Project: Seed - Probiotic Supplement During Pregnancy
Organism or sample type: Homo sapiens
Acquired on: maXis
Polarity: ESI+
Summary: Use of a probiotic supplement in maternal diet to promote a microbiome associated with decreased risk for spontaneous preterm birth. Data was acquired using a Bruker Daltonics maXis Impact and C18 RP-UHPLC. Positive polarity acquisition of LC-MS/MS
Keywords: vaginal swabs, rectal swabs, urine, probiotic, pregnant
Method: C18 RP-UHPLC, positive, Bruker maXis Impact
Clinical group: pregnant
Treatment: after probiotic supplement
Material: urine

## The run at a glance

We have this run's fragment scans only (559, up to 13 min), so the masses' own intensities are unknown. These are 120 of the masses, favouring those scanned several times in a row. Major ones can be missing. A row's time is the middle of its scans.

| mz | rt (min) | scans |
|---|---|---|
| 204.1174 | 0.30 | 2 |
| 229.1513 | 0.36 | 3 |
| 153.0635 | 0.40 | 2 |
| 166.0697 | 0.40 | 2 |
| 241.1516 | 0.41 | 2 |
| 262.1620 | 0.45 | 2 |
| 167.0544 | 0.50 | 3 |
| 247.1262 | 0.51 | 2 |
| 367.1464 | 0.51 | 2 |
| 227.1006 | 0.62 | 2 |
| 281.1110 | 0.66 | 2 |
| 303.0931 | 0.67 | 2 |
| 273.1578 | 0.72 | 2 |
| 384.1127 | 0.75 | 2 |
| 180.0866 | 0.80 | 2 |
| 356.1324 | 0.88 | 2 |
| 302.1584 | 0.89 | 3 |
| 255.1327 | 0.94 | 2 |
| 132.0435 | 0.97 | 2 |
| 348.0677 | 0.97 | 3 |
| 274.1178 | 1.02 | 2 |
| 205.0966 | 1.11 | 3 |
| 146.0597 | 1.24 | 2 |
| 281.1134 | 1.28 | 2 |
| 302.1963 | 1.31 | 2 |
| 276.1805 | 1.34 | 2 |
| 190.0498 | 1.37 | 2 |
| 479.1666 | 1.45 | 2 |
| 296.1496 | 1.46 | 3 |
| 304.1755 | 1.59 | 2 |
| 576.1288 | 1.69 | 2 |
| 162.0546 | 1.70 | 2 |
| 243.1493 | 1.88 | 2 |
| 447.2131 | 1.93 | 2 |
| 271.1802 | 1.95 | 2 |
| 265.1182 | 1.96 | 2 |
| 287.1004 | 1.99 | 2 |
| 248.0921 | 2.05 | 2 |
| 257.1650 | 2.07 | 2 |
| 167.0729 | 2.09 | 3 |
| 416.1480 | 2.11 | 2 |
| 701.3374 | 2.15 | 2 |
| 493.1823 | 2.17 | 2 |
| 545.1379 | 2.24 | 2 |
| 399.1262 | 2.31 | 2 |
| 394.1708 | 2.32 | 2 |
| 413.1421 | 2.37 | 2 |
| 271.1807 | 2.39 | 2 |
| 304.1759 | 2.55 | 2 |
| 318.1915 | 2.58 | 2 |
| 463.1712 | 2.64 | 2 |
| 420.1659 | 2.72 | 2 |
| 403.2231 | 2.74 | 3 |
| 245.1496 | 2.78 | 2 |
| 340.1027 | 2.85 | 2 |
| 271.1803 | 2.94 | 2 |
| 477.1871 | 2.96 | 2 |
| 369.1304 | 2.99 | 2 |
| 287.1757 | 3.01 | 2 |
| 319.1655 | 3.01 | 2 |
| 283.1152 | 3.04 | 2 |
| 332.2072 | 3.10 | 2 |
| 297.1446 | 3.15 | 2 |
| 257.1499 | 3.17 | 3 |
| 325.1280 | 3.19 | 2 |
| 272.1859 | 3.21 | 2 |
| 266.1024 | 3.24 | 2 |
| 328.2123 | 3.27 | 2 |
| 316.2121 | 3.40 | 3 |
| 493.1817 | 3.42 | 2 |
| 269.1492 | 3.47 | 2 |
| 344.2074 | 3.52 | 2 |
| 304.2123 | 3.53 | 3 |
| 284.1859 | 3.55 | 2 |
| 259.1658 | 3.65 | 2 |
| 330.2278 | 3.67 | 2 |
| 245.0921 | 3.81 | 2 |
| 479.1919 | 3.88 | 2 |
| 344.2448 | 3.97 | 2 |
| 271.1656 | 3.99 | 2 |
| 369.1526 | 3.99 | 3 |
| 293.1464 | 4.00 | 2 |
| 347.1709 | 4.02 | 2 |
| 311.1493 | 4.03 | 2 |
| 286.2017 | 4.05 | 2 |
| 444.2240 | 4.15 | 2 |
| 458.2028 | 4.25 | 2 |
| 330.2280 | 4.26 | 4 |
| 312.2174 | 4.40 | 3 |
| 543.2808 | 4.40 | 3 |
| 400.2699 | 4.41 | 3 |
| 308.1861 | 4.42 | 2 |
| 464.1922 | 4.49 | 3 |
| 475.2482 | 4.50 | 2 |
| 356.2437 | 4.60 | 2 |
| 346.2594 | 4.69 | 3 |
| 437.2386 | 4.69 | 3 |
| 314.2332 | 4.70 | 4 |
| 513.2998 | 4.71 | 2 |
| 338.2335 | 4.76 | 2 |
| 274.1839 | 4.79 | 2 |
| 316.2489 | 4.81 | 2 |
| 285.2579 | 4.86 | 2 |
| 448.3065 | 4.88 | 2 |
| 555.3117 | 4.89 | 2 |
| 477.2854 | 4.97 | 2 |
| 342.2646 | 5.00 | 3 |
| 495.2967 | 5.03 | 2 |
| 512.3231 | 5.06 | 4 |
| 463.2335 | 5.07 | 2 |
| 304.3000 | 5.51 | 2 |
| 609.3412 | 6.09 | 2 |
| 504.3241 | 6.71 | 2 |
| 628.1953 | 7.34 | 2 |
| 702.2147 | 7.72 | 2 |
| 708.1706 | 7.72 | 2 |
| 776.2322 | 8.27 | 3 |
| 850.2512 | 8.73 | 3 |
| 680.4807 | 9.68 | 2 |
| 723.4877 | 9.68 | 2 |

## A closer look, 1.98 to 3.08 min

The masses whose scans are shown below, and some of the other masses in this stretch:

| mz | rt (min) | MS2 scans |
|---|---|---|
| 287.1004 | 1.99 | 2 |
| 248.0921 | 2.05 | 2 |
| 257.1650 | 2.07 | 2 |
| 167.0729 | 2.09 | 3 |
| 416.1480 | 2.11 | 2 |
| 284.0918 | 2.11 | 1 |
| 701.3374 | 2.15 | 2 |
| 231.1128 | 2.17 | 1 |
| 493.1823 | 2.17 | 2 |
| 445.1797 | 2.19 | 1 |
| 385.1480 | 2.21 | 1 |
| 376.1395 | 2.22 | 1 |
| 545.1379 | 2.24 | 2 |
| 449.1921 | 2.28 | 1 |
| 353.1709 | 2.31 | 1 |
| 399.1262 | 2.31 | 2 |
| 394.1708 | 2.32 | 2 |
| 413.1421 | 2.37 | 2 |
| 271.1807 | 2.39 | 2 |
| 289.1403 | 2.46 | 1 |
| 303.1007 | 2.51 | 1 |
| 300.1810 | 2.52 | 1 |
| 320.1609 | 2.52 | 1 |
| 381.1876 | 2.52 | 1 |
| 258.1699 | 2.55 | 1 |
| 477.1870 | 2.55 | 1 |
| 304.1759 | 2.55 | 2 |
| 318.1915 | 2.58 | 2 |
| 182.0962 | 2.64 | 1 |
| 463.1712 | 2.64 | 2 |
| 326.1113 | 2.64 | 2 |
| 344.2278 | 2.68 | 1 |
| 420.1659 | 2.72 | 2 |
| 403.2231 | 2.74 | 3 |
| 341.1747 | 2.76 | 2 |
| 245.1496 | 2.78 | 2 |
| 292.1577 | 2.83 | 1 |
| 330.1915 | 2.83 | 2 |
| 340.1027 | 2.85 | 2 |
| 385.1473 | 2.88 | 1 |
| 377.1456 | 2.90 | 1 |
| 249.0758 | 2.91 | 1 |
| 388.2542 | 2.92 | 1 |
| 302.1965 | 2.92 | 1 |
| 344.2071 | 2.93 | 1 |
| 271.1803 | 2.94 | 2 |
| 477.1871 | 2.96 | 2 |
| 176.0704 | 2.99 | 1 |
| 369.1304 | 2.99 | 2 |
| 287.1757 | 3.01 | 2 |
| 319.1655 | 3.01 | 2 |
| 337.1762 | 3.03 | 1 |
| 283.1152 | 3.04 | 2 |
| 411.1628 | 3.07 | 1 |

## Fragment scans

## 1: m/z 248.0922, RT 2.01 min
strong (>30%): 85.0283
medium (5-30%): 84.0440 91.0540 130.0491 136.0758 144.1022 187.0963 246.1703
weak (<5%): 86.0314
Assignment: Likely formula C13H13NO4 ([M+H]+, ion C13H14NO4+).
Annotated peaks:
- 84.0440 C4H6NO+
- 85.0283 C4H5O2+
- 91.0540 C7H7+
- 130.0491 C5H8NO3+
- 136.0758 C8H10NO+

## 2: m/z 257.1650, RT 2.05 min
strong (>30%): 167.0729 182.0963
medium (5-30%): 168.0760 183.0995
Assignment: Likely formula C16H20N2O ([M+H]+, ion C16H21N2O+).
Structure candidates for C16H20N2O [M+H]+, most likely first:
- N-methyl-2-(1-phenyl-1-pyridin-2-ylethoxy)ethanamine, CNCCOC(C)(c1ccccc1)c1ccccn1: 24%
- other: 76%
Annotated peaks:
- 167.0729 C12H9N+•
- 182.0963 C13H12N+

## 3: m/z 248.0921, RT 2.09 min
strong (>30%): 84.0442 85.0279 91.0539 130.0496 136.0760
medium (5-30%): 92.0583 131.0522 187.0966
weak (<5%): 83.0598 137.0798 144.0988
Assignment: Tentatively N-Phenylacetylglutamic acid, O=C(O)CCC(NC(=O)Cc1ccccc1)C(=O)O or a related isomer (C13H15NO5, [M+H-H2O]+). Likely class: Carboxylic acids and derivatives.
Structure candidates for C13H15NO5 [M+H-H2O]+, most likely first:
- N-Phenylacetylglutamic acid, O=C(O)CCC(NC(=O)Cc1ccccc1)C(=O)O: 43%
- other: 57%
Annotated peaks:
- 84.0442 C4H6NO+
- 85.0279 C4H5O2+
- 91.0539 C7H7+
- 130.0496 C5H8NO3+
- 136.0760 C8H10NO+

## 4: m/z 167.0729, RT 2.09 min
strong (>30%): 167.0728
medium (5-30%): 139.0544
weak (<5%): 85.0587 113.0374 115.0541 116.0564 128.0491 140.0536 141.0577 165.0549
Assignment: Likely calcium adduct ion: CaC6H13N3+.

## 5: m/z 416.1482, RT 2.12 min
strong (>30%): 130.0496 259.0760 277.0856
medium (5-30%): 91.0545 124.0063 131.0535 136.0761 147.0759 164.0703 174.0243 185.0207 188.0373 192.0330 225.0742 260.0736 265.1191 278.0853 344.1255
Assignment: Formula candidates: C17H26N3O7S+ 0.15. Fragments with one fitting formula: 136.0761 C8H10NO+, 130.0496 C5H8NO3+, 91.0545 C7H7+. Often a marker: 136.0761 (tyrosine immonium), 91.0545 (benzyl or tropylium); isomers are possible.

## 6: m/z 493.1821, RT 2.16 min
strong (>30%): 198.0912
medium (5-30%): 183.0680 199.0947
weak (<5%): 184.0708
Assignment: Formula candidates: C23H29N2O10+ 0.13.

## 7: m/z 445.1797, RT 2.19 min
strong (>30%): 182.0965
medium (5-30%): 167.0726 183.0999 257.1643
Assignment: Formula candidates: C23H29N2O5S+ 0.14.

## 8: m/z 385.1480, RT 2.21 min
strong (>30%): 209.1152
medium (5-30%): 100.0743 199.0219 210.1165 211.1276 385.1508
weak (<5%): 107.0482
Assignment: Likely formula C16H26O9 ([M+Na]+, ion C16H26NaO9+).
Annotated peaks:
- 107.0482 C7H7O+
- 209.1152 C10H18NaO3+

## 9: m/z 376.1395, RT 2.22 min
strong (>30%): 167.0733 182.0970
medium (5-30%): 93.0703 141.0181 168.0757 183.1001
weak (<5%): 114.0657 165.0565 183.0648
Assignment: Tentative composition C19H22NO7+.
Annotated peaks:
- 93.0703 C7H9+
- 141.0181 C6H5O4+
- 167.0733 C12H9N+•
- 182.0970 C13H12N+

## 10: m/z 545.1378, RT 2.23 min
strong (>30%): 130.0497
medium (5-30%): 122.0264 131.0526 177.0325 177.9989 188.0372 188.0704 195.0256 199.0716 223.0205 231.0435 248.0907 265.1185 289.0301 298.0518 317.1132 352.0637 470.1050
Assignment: Likely formula C21H28N4O9S2 ([M+H]+, ion C21H29N4O9S2+). Likely class: Carboxylic acids and derivatives.
Structure candidates for C21H28N4O9S2 [M+H]+, most likely first:
- NC(CSSCC(NC(=O)CCC(NC(=O)Cc1ccccc1)C(=O)O)C(=O)NCC(=O)O)C(=O)O (in silico): 20%
- other: 80%
Annotated peaks:
- 122.0264 C3H8NO2S+
- 130.0497 C5H8NO3+
- 188.0372 C7H10NO3S+
- 188.0704 C11H10NO2+
- 199.0716 C8H11N2O4+
- 248.0907 C13H14NO4+
- 265.1185 C13H17N2O4+
- 470.1050 C19H24N3O7S2+

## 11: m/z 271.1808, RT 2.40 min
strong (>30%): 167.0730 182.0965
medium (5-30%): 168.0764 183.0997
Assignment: [M+H]+ of C17H22N2O, probably Doxylamine, CN(C)CCOC(C)(c1ccccc1)c1ccccn1. Likely class: Benzene and substituted derivatives.
Structure candidates for C17H22N2O [M+H]+, most likely first:
- Doxylamine, CN(C)CCOC(C)(c1ccccc1)c1ccccn1: 79%
- other: 21%
Annotated peaks:
- 167.0730 C12H9N+•
- 182.0965 C13H12N+ (piece *C(C)(c1ccccc1)c1ccccn1)

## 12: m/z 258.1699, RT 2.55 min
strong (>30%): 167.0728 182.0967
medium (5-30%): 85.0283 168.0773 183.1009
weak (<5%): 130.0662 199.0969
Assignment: The ion is C13H24NO4+. A better scan would help confirm this. Much of the strong signal is not assigned to this ion.

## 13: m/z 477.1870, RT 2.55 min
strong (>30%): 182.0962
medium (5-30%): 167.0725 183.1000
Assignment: Formula candidates: C23H29N2O9+ 0.12.

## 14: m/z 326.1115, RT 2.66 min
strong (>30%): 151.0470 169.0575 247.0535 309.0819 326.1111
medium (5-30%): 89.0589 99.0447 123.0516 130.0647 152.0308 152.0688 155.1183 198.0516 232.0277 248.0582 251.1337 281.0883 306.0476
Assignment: [M+Na]+ of C15H17N3O4, probably indol-3-ylacetylglutamine, NC(=O)CCC(NC(=O)Cc1c[nH]c2ccccc12)C(=O)O. Likely class: Carboxylic acids and derivatives.
Structure candidates for C15H17N3O4 [M+Na]+, most likely first:
- indol-3-ylacetylglutamine, NC(=O)CCC(NC(=O)Cc1c[nH]c2ccccc12)C(=O)O: 72%
- NC(=O)CCC(NC(=O)Cc1cc2ccccc2[nH]1)C(=O)O: 4%
- other: 24%
Annotated peaks:
- 99.0447 C5H7O2+
- 123.0516 C4H8N2NaO+
- 130.0647 C9H8N+ indolylmethyl (quinolinium)
- 151.0470 C5H8N2NaO2+
- 152.0308 C5H7NNaO3+
- 152.0688 C6H11NNaO2+
- 169.0575 C5H10N2NaO3+
- 281.0883 C14H14N2NaO3+
- 309.0819 C15H14N2NaO4+
- 326.1111 precursor

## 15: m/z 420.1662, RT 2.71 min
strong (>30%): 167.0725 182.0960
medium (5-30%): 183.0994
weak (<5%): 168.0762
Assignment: Tentative composition C21H26NO8+. A better scan would help confirm this.
Annotated peaks:
- 167.0725 C12H9N+•
- 182.0960 C13H12N+

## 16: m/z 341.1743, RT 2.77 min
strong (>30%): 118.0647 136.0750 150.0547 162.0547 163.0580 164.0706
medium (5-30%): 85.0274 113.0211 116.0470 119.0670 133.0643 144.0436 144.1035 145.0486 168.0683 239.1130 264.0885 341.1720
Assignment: Fragments with one fitting formula: 118.0647 C8H8N+.

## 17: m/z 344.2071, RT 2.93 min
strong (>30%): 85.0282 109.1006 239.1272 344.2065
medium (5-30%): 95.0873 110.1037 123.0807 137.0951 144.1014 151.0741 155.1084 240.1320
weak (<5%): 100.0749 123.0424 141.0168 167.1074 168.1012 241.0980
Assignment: Fragments are those of a acylcarnitine. Mass fits CAR 10:2;O2, C17H29NO6, as [M+H]+. Only the carbons, unsaturation and extra oxygens of the chain are known.
Annotated peaks:
- 85.0282 C4H5O2+
- 100.0749 C5H10NO+
- 109.1006 C8H13+
- 123.0807 C8H11O+
- 137.0951 C9H13O+
- 144.1014 C7H14NO2+
- 151.0741 C9H11O2+
- 167.1074 C10H15O2+
- 239.1272 C13H19O4+
- 344.2065 precursor

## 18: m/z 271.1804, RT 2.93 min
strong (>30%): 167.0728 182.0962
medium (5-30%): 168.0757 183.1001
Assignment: [M+H]+ of C17H22N2O, probably Doxylamine, CN(C)CCOC(C)(c1ccccc1)c1ccccn1. Likely class: Benzene and substituted derivatives.
Structure candidates for C17H22N2O [M+H]+, most likely first:
- Doxylamine, CN(C)CCOC(C)(c1ccccc1)c1ccccn1: 79%
- other: 21%
Annotated peaks:
- 167.0728 C12H9N+•
- 182.0962 C13H12N+ (piece *C(C)(c1ccccc1)c1ccccn1)

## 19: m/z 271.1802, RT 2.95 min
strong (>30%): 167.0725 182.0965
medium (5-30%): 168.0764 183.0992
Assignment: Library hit: Doxylamine; C17H22N2O; [M+H]+; CN(C)CCOC(C)(c1ccccc1)c1ccccn1. Belongs to Benzene and substituted derivatives.
Annotated peaks:
- 167.0725 C12H9N+•
- 182.0965 C13H12N+ (piece *C(C)(c1ccccc1)c1ccccn1)

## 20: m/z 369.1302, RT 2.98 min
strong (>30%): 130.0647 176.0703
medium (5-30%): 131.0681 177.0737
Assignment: Likely formula C16H17NO8 ([M+NH4]+, ion C16H21N2O8+).
Structure candidates for C16H17NO8 [M+NH4]+, most likely first:
- O=C(O)Cc1cn(C2OC(C(=O)O)C(O)C(O)C2O)c2ccccc12 (in silico): 13%
- Indolylacetylglucuronide, O=C(Cc1c[nH]c2ccccc12)OC1OC(C(=O)O)C(O)C(O)C1O: 5%
- other: 82%
Annotated peaks:
- 130.0647 C9H8N+
- 176.0703 C10H10NO2+

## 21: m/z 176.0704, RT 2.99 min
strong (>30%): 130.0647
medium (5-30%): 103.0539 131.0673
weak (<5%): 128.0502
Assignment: Likely formula C10H9NO2 ([M+H]+, ion C10H10NO2+). Likely class: Indoles and derivatives.
Structure candidates for C10H9NO2 [M+H]+, most likely first:
- Indole-3-acetic acid, O=C(O)Cc1c[nH]c2ccccc12: 50%
- other: 50%
Annotated peaks:
- 103.0539 C8H7+
- 130.0647 C9H8N+

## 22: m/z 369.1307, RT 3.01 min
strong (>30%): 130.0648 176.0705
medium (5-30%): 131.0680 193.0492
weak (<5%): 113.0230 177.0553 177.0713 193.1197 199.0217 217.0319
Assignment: Likely formula C16H17NO8 ([M+NH4]+, ion C16H21N2O8+). A better scan would help confirm this.
Structure candidates for C16H17NO8 [M+NH4]+, most likely first:
- O=C(O)Cc1cn(C2OC(C(=O)O)C(O)C(O)C2O)c2ccccc12 (in silico): 12%
- Indolylacetylglucuronide, O=C(Cc1c[nH]c2ccccc12)OC1OC(C(=O)O)C(O)C(O)C1O: 5%
- other: 83%
Annotated peaks:
- 130.0648 C9H8N+
- 176.0705 C10H10NO2+
- 193.0492 C10H9O4+

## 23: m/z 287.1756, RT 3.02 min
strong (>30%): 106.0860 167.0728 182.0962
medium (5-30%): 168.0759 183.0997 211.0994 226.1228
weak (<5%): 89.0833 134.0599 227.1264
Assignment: [M+H]+ of C17H22N2O2, probably CC(OCC[N+](C)(C)[O-])(c1ccccc1)c1ccccn1. Likely class: Benzene and substituted derivatives.
Structure candidates for C17H22N2O2 [M+H]+, most likely first:
- CC(OCC[N+](C)(C)[O-])(c1ccccc1)c1ccccn1: 72%
- other: 28%
Annotated peaks:
- 106.0860 C4H12NO2+ (piece *OCC[N+](C)(C)[O-])
- 167.0728 C12H9N+•
- 182.0962 C13H12N+ (piece *C(C)(c1ccccc1)c1ccccn1)
- 226.1228 C15H16NO+ (piece *CCOC(C)(c1ccccc1)c1ccccn1)

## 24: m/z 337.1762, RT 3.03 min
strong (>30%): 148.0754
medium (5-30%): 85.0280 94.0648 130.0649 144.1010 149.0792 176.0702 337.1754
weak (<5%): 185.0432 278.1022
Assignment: Tentative composition C17H25N2O5+.
Structure candidates for C17H24N2O5 [M+H]+, most likely first:
- C[N+](C)(C)CC(CC(=O)[O-])OC(=O)CCC(=O)Nc1ccccc1 (in silico): 14%
- other: 86%
Annotated peaks:
- 85.0280 C4H5O2+
- 94.0648 C6H8N+
- 130.0649 C9H8N+
- 144.1010 C7H14NO2+
- 148.0754 C9H10NO+
- 176.0702 C10H10NO2+
- 278.1022 C14H16NO5+
- 337.1754 precursor

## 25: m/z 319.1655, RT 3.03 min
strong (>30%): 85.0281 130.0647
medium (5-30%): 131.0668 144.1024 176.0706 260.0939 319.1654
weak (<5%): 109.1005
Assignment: Tentatively C[N+](C)(C)CC(CC(=O)[O-])OC(=O)Cc1c[nH]c2ccccc12 (C17H22N2O4, [M+H]+).
Structure candidates for C17H22N2O4 [M+H]+, most likely first:
- C[N+](C)(C)CC(CC(=O)[O-])OC(=O)Cc1c[nH]c2ccccc12: 64%
- other: 36%
Annotated peaks:
- 85.0281 C4H5O2+
- 109.1005 C8H13+
- 130.0647 C9H8N+
- 144.1024 C7H14NO2+
- 176.0706 C10H10NO2+
- 319.1654 precursor

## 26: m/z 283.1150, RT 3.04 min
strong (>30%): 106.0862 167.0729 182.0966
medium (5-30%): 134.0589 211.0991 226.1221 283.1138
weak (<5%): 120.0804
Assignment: The ion is C12H20NaO6+. Another ion of the same compound would help confirm this. Much of the strong signal is not assigned to this ion.

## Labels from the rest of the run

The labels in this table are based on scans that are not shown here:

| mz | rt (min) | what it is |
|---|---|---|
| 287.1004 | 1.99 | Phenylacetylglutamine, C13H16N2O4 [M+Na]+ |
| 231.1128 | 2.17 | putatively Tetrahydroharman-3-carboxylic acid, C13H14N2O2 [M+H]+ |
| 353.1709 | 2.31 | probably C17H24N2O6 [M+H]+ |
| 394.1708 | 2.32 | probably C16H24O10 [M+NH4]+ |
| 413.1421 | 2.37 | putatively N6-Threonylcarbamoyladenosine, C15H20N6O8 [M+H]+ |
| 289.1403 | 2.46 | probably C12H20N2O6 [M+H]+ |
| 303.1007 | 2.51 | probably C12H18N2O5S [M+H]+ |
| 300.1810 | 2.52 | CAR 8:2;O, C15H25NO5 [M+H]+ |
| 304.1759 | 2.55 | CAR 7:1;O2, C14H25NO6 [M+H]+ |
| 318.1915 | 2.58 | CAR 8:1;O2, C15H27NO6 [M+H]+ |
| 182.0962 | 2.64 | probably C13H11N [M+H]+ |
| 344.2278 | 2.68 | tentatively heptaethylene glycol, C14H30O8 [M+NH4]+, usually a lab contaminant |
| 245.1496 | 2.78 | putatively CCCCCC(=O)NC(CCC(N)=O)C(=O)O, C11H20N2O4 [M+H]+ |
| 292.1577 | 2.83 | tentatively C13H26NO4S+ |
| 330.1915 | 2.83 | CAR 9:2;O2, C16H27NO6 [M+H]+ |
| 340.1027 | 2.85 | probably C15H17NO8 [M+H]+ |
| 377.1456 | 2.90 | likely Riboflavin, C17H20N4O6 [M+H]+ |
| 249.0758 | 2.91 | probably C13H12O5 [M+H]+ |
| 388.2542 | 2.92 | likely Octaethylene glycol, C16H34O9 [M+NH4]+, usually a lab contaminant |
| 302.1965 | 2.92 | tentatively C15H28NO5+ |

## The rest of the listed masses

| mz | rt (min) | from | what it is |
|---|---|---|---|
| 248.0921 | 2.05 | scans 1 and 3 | tentatively N-Phenylacetylglutamic acid or an isomer, C13H15NO5 [M+H-H2O]+ |
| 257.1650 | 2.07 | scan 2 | probably C16H20N2O [M+H]+ |
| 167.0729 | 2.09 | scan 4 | probably a calcium adduct ion |
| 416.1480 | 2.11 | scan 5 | no label |
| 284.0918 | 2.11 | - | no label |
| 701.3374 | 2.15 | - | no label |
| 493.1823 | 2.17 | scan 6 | no label |
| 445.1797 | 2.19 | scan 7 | no label |
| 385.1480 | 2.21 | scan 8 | probably C16H26O9 [M+Na]+ |
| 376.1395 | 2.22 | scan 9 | tentatively C19H22NO7+ |
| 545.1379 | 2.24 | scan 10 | probably C21H28N4O9S2 [M+H]+ |
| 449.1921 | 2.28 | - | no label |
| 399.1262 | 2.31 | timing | probably [M+Na]+ of the molecule that gives 394.1708 (C16H24O10) |
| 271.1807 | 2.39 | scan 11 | likely Doxylamine, C17H22N2O [M+H]+ |
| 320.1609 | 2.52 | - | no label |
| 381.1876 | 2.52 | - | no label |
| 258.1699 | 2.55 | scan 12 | probably C13H24NO4+ (the spectrum may be mixed) |
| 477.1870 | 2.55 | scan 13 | no label |
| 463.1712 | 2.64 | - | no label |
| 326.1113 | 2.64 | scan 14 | likely indol-3-ylacetylglutamine, C15H17N3O4 [M+Na]+ |
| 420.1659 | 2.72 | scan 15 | tentatively C21H26NO8+ |
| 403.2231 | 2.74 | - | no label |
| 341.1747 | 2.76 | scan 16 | no label |
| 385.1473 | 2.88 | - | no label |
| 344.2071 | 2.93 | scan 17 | CAR 10:2;O2, C17H29NO6 [M+H]+ |
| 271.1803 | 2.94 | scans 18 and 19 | likely Doxylamine, C17H22N2O [M+H]+ |
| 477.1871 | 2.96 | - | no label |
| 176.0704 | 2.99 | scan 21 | probably C10H9NO2 [M+H]+ |
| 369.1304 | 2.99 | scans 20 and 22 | probably C16H17NO8 [M+NH4]+ |
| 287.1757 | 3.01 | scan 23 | likely CC(OCC[N+](C)(C)[O-])(c1ccccc1)c1ccccn1, C17H22N2O2 [M+H]+ |
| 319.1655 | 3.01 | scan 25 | tentatively C[N+](C)(C)CC(CC(=O)[O-])OC(=O)Cc1c[nH]c2ccccc12, C17H22N2O4 [M+H]+ |
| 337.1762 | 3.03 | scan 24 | tentatively C17H25N2O5+ |
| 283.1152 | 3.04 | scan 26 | probably C12H20NaO6+ (the spectrum may be mixed) |
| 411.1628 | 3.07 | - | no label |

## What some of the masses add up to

- At 2.32 min, 2 masses probably come from one molecule, C16H24O10: 394.1708 [M+NH4]+ and 399.1262 [M+Na]+.